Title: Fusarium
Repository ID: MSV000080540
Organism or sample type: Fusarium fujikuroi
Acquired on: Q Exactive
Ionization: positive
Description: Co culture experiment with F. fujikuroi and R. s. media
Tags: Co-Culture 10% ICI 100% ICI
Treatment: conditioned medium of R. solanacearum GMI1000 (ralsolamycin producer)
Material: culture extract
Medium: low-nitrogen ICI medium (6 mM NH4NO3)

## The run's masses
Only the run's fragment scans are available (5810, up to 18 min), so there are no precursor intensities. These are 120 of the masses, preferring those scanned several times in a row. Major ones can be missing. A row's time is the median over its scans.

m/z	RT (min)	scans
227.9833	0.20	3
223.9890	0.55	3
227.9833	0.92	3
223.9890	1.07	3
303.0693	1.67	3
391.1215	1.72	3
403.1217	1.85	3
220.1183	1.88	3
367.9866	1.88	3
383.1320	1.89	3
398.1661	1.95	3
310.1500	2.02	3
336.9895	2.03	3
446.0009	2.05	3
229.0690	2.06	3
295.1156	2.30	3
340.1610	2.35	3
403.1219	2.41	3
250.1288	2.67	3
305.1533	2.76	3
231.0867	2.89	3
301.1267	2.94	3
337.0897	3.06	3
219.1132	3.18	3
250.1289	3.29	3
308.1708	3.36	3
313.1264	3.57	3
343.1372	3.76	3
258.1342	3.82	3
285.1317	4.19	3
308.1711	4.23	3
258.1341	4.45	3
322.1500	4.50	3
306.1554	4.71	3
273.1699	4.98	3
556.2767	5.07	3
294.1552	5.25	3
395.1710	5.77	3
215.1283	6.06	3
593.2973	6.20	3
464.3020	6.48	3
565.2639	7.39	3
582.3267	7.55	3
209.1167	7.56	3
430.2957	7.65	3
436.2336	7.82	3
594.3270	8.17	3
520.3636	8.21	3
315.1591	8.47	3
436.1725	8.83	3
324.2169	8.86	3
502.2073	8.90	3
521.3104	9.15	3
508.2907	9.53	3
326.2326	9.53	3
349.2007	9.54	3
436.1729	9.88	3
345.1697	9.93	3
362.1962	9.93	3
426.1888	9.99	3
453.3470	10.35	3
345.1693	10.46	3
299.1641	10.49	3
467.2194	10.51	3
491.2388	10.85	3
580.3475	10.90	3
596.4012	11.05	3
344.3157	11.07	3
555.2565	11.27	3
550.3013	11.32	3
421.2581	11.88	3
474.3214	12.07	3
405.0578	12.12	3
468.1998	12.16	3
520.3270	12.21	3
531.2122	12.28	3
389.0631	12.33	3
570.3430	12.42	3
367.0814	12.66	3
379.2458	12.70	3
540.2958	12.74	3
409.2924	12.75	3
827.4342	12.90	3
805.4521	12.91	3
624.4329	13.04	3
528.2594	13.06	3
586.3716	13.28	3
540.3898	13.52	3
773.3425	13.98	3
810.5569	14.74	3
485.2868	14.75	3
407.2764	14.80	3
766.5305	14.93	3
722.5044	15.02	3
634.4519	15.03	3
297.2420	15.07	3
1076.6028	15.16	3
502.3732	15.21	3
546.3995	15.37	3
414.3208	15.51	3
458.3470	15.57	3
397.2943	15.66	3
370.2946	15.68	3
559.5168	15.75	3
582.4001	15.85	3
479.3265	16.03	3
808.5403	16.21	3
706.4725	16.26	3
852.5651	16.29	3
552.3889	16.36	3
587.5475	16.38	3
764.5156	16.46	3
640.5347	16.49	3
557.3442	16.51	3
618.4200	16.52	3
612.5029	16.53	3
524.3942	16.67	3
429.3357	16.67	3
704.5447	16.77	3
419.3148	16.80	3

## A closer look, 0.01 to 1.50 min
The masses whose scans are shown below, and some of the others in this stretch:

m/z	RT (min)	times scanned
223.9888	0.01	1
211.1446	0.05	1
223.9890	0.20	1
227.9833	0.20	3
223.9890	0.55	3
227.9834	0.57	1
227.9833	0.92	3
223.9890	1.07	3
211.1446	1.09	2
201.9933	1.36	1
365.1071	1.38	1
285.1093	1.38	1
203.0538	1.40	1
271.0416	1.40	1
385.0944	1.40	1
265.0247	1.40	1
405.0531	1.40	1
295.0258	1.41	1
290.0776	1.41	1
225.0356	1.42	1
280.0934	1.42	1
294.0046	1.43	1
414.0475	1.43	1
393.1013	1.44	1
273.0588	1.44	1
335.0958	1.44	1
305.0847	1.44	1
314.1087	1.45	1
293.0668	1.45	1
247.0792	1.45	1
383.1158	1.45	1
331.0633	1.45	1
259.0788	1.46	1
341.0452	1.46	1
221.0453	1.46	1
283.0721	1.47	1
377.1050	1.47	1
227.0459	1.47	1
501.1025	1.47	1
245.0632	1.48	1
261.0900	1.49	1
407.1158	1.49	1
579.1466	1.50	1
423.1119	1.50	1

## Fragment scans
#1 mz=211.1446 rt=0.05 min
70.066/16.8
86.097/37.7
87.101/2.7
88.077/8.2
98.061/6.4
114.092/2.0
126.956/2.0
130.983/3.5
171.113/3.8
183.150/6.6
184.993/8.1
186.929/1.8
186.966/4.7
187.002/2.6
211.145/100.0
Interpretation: C11H19N2O2+; most likely C11H18N2O2 as [M+H]+. No structure assigned. Estimated probability 0.97. Likely class: Carboxylic acids and derivatives.
Candidates for C11H18N2O2 [M+H]+, with the chance of each:
- Cyclo(proline-leucine), CC(C)CC1NC(=O)C2CCCN2C1=O (15%)
- not listed (85%)
Annotated peaks:
- 211.145: precursor
- 183.150: C10H19N2O+ loss of CO
- 171.113: C8H15N2O2+ loss of C3H4
- 114.092: C6H12NO+ loss of C5H7NO
- 98.061: C5H8NO+
- 88.077: C4H10NO+
- 86.097: C5H12N+
- 70.066: C4H8N+

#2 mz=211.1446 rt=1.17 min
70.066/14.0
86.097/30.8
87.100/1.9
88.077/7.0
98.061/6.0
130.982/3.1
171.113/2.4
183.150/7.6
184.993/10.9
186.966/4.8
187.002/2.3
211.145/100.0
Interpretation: C11H19N2O2+; most likely C11H18N2O2 as [M+H]+. No structure assigned. Estimated probability 0.97. Likely class: Carboxylic acids and derivatives.
Candidates for C11H18N2O2 [M+H]+, with the chance of each:
- Cyclo(proline-leucine), CC(C)CC1NC(=O)C2CCCN2C1=O (15%)
- not listed (85%)
Annotated peaks:
- 211.145: precursor
- 183.150: C10H19N2O+ loss of CO
- 171.113: C8H15N2O2+ loss of C3H4
- 98.061: C5H8NO+
- 88.077: C4H10NO+
- 86.097: C5H12N+
- 70.066: C4H8N+

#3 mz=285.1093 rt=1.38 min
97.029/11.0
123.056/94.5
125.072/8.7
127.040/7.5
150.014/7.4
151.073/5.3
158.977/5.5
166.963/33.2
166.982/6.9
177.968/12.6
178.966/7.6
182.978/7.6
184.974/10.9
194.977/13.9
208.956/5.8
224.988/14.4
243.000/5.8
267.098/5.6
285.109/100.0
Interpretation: Best ion formula, uncertain: C12H17N2O6+. A better scan would help confirm this. Estimated probability 0.75.
Candidates for C12H17N2O6 [M]+, with the chance of each:
- NC(=O)c1ccc[n+](C2OC(CO)C(O)C(O)C2O)c1 (in silico) (8%)
- NC(=O)c1ccc[n+](CC2OC(O)C(O)C(O)C2O)c1 (in silico) (3%)
- not listed (89%)
Annotated peaks:
- 285.109: precursor
- 267.098: C12H15N2O5+ loss of H2O
- 127.040: C6H7O3+
- 125.072: C6H9N2O+
- 123.056: C6H7N2O+
- 97.029: C5H5O2+

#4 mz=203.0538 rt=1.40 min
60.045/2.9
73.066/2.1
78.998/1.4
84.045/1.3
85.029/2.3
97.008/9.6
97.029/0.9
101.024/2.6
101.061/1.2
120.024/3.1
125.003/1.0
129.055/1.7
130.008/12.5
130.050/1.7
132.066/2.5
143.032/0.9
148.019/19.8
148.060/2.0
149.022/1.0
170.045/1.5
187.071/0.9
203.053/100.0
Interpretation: Low-mass fragments fit 130.050 C5H8NO3+, 129.055 C6H9O3+, 101.061 C5H9O2+, 101.024 C4H5O3+, 84.045 C4H6NO+, 73.066 C4H9O+.

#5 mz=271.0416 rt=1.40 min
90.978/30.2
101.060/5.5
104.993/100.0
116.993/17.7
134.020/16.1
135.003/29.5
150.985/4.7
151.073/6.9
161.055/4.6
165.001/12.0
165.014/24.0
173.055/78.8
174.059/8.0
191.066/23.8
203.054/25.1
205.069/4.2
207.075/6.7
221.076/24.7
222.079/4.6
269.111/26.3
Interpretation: Neutral losses: C6H12O6 to 90.978. Low-mass fragments fit 101.060 C5H9O2+.

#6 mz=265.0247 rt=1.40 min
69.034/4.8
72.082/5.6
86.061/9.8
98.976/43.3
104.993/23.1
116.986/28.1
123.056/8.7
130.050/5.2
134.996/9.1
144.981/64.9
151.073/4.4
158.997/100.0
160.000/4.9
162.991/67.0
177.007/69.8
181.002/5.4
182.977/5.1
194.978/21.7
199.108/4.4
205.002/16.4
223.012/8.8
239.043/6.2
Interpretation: Probably not a sample metabolite as such: calcium adduct ion, CaC7H13O8+. Estimated probability 0.92.

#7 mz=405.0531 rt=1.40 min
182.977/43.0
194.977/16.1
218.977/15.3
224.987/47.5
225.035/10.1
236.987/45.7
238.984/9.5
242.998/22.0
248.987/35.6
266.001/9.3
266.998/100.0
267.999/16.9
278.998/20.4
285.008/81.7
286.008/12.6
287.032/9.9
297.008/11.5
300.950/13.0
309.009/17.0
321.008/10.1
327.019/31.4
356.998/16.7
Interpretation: Probably not a sample metabolite as such: iron adduct ion, FeC17H19NO7+. Estimated probability 0.71.

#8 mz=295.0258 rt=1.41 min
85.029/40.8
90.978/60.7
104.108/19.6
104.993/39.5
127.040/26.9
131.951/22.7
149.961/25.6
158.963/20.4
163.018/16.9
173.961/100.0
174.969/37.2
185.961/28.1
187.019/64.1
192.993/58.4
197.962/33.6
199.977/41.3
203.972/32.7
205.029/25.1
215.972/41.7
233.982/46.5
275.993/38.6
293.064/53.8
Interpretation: Low-mass fragments fit 127.040 C6H7O3+, 85.029 C4H5O2+.

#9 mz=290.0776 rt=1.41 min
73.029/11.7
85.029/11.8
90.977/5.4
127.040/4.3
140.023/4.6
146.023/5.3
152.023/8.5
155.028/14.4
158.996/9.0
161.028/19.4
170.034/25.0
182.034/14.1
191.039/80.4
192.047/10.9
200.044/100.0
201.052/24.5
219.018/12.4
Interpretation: Low-mass fragments fit 85.029 C4H5O2+, 73.029 C3H5O2+.

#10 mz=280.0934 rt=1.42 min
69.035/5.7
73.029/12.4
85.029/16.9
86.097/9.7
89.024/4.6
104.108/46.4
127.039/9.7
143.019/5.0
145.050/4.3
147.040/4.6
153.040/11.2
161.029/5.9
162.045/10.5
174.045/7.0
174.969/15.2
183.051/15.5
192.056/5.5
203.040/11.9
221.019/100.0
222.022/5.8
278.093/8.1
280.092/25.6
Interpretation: [M+Na]+ of C8H20NO6P; a weak lead is Glycero-3-phosphocholine, C[N+](C)(C)CCOP(=O)([O-])OCC(O)CO or something close to it. Estimated probability 0.63.
Annotated peaks:
- 280.092: precursor
- 221.019: C5H11NaO6P+ loss of C3H9N
- 127.039: C6H7O3+
- 104.108: C5H14NO+
- 89.024: C3H5O3+
- 86.097: C5H12N+
- 85.029: C4H5O2+
- 73.029: C3H5O2+
- 69.035: C4H5O+

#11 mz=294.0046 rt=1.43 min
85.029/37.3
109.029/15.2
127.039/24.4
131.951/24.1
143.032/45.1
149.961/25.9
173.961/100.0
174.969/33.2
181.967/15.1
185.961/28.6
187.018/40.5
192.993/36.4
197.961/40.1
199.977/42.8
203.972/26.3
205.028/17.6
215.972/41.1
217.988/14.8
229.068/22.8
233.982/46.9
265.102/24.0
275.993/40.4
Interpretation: Reads as inorganic or metal-containing ion. Estimated probability 0.80.

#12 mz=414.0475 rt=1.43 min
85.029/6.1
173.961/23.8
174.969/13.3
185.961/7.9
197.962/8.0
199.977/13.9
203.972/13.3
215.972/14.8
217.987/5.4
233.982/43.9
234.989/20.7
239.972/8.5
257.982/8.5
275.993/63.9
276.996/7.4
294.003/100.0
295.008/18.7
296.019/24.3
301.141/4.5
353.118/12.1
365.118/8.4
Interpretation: Reads as inorganic or metal-containing ion. Estimated probability 0.80.

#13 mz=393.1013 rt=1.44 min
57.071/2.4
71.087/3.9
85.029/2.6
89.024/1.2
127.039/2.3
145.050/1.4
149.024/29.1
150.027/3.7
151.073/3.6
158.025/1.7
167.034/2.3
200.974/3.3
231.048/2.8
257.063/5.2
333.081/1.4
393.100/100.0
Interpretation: Low-mass fragments fit 127.039 C6H7O3+, 85.029 C4H5O2+, 71.087 C5H11+.

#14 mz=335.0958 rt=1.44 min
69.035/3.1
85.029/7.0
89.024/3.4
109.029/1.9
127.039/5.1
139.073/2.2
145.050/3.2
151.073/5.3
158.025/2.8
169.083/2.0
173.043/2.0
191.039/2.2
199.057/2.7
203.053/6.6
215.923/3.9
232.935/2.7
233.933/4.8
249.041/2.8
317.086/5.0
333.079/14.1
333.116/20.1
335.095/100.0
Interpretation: Best ion formula, uncertain: C11H20NaO10+. A better scan would help confirm this.

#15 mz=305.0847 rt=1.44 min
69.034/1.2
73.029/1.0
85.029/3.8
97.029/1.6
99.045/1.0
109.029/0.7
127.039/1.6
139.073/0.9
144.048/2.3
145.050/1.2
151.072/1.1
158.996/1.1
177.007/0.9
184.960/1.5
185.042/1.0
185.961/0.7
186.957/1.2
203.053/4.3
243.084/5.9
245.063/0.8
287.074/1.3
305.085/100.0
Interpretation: Best ion formula, uncertain: C10H18NaO9+. This ion alone may not settle the call. Estimated probability 0.61.
Annotated peaks:
- 305.085: precursor
- 287.074: C10H16NaO8+ loss of H2O
- 245.063: C8H14NaO7+ loss of C2H4O2
- 243.084: C9H16NaO6+ loss of CH2O3
- 203.053: C6H12NaO6+
- 185.042: C6H10NaO5+
- 145.050: C6H9O4+
- 139.073: C6H12NaO2+
- 127.039: C6H7O3+
- 109.029: C6H5O2+
- 99.045: C5H7O2+
- 97.029: C5H5O2+
- 85.029: C4H5O2+
- 73.029: C3H5O2+
- 69.034: C4H5O+

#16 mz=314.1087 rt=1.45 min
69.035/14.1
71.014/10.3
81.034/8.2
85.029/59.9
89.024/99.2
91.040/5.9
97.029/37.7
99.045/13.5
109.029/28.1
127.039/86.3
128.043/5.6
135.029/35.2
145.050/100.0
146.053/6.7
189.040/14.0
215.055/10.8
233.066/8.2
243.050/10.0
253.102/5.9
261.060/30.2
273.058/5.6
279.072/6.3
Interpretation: C10H20NO10+; most likely C10H16O10 as [M+NH4]+. No structure assigned. Estimated probability 0.98.
Candidates for C10H16O10 [M+NH4]+, with the chance of each:
- O=CC(OC(=O)C(O)CC(=O)O)C(O)C(O)C(O)CO (10%)
- O=C(CC(O)C(=O)O)OCC1OC(O)C(O)C(O)C1O (in silico) (9%)
- O=C(O)CC(O)C(=O)OCC1OC(O)C(O)C(O)C1O (7%)
- not listed (74%)
Annotated peaks:
- 279.072: C10H15O9+ loss of H2O + NH3
- 261.060: C10H13O8+ loss of 2 H2O + NH3
- 243.050: C10H11O7+
- 233.066: C9H13O7+
- 215.055: C9H11O6+
- 189.040: C7H9O6+
- 145.050: C6H9O4+
- 135.029: C4H7O5+
- 127.039: C6H7O3+
- 109.029: C6H5O2+
- 99.045: C5H7O2+
- 97.029: C5H5O2+
- 91.040: C3H7O3+
- 89.024: C3H5O3+
- 85.029: C4H5O2+
- 81.034: C5H5O+
- 71.014: C3H3O2+
- 69.035: C4H5O+

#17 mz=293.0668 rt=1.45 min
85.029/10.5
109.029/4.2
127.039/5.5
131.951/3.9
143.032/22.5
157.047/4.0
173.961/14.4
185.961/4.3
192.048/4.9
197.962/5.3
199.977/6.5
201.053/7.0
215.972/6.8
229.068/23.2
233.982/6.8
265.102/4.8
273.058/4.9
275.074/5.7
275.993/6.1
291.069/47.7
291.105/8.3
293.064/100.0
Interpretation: Low-mass fragments fit 85.029 C4H5O2+.

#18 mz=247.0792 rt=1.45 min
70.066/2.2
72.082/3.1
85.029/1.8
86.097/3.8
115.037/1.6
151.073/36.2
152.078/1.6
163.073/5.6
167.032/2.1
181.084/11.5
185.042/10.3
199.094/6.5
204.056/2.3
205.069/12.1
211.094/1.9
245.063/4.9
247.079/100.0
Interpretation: Neutral losses: C2H2O to 205.069. Low-mass fragments fit 85.029 C4H5O2+, 72.082 C4H10N+, 70.066 C4H8N+.

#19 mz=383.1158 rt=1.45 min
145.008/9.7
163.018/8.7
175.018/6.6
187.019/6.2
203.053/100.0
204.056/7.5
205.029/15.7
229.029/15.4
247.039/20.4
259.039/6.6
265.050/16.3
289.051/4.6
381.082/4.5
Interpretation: Best ion formula, uncertain: C12H24NaO12+. This ion alone may not settle the call. Estimated probability 0.59.
Annotated peaks:
- 203.053: C6H12NaO6+

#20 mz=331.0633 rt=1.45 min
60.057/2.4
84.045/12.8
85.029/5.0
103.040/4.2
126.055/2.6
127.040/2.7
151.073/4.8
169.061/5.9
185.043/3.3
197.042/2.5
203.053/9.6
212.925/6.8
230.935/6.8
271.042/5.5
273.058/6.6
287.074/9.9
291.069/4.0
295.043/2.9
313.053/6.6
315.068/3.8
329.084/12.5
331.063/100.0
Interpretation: C11H16NaO10+; most likely C11H16O10 as [M+Na]+. No structure assigned. Estimated probability 0.77.
Annotated peaks:
- 331.063: precursor
- 313.053: C11H14NaO9+ loss of H2O
- 287.074: C10H16NaO8+ loss of CO2
- 273.058: C9H14NaO8+ loss of C2H2O2
- 271.042: C9H12NaO8+ loss of C2H4O2
- 203.053: C6H12NaO6+
- 197.042: C7H10NaO5+
- 185.043: C6H10NaO5+
- 151.073: C7H12NaO2+
- 127.040: C6H7O3+
- 103.040: C4H7O3+
- 85.029: C4H5O2+

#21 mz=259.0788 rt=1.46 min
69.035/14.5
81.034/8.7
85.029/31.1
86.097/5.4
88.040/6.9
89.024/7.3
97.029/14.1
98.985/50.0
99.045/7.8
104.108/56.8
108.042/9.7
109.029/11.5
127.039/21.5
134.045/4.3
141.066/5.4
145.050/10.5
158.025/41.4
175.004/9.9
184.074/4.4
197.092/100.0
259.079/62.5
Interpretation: Low-mass fragments fit 141.066 C6H9N2O2+, 109.029 C6H5O2+, 99.045 C5H7O2+, 97.029 C5H5O2+, 89.024 C3H5O3+, 85.029 C4H5O2+, 81.034 C5H5O+, 69.035 C4H5O+.

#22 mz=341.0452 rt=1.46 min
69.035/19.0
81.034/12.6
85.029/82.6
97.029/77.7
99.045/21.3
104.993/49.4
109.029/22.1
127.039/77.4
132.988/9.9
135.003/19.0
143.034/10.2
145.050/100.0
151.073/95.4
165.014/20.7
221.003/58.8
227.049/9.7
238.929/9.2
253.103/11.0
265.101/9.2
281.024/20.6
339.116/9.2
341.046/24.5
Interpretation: Elutes with scan 16, and together they fit one molecule, C10H16O10, as [M+NH4]+ there and [M+2Na-H]+ here. From this scan alone: Neutral losses: C2H4O2 to 281.024, C6H8O6 to 165.014. Low-mass fragments fit 127.039 C6H7O3+, 109.029 C6H5O2+, 99.045 C5H7O2+, 97.029 C5H5O2+, 85.029 C4H5O2+, 81.034 C5H5O+, 69.035 C4H5O+.

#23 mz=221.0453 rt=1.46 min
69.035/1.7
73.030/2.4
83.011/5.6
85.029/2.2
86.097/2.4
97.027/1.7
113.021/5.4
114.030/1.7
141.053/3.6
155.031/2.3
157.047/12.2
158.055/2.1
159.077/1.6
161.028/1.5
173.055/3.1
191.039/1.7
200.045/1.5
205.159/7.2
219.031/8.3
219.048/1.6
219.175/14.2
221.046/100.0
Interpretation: Low-mass fragments fit 159.077 C6H11N2O3+, 85.029 C4H5O2+, 73.030 C3H5O2+, 69.035 C4H5O+.

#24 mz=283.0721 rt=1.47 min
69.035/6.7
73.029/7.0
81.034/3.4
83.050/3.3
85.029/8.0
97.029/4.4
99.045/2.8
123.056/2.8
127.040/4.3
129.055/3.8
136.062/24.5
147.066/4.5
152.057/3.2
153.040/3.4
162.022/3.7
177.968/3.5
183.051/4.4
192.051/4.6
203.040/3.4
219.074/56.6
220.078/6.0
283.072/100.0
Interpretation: Low-mass fragments fit 127.040 C6H7O3+, 97.029 C5H5O2+, 85.029 C4H5O2+, 83.050 C5H7O+, 81.034 C5H5O+, 73.029 C3H5O2+, 69.035 C4H5O+.

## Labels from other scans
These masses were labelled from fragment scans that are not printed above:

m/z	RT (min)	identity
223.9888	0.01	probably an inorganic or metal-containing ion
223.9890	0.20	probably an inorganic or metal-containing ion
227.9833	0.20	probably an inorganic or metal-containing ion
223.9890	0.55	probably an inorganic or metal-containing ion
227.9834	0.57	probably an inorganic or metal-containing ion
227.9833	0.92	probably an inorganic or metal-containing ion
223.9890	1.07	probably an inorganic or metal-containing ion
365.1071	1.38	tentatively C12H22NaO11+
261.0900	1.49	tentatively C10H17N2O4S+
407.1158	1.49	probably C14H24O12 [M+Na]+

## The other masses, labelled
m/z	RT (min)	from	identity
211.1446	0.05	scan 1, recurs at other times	probably C11H18N2O2 [M+H]+ (perhaps background, or a peak's tail)
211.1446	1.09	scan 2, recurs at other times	probably C11H18N2O2 [M+H]+ (perhaps background, or a peak's tail)
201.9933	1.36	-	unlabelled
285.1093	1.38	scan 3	tentatively C12H17N2O6+
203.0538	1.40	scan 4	unlabelled
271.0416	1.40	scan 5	unlabelled
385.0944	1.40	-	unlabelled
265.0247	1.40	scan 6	probably a calcium adduct ion
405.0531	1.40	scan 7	probably an iron adduct ion
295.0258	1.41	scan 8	unlabelled
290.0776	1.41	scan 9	unlabelled
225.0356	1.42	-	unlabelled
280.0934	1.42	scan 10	tentatively Glycero-3-phosphocholine or an isomer, C8H20NO6P [M+Na]+
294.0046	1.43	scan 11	probably an inorganic or metal-containing ion
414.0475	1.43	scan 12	probably an inorganic or metal-containing ion
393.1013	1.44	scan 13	unlabelled
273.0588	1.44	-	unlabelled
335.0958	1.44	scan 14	tentatively C11H20NaO10+
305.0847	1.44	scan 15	tentatively C10H18NaO9+
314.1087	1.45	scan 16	probably C10H16O10 [M+NH4]+
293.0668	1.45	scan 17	unlabelled
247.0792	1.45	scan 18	unlabelled
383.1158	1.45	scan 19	tentatively C12H24NaO12+
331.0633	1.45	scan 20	probably C11H16O10 [M+Na]+
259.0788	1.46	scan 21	unlabelled
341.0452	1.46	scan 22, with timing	probably [M+2Na-H]+ of the molecule that gives 314.1087 (C10H16O10)
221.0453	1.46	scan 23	unlabelled
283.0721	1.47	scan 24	unlabelled
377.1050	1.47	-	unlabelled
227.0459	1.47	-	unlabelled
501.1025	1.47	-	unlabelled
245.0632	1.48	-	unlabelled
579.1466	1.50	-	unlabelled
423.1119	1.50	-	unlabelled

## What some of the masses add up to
- At 1.45 min, 2 masses probably come from one molecule, C10H16O10: 314.1087 [M+NH4]+ and 341.0452 [M+2Na-H]+.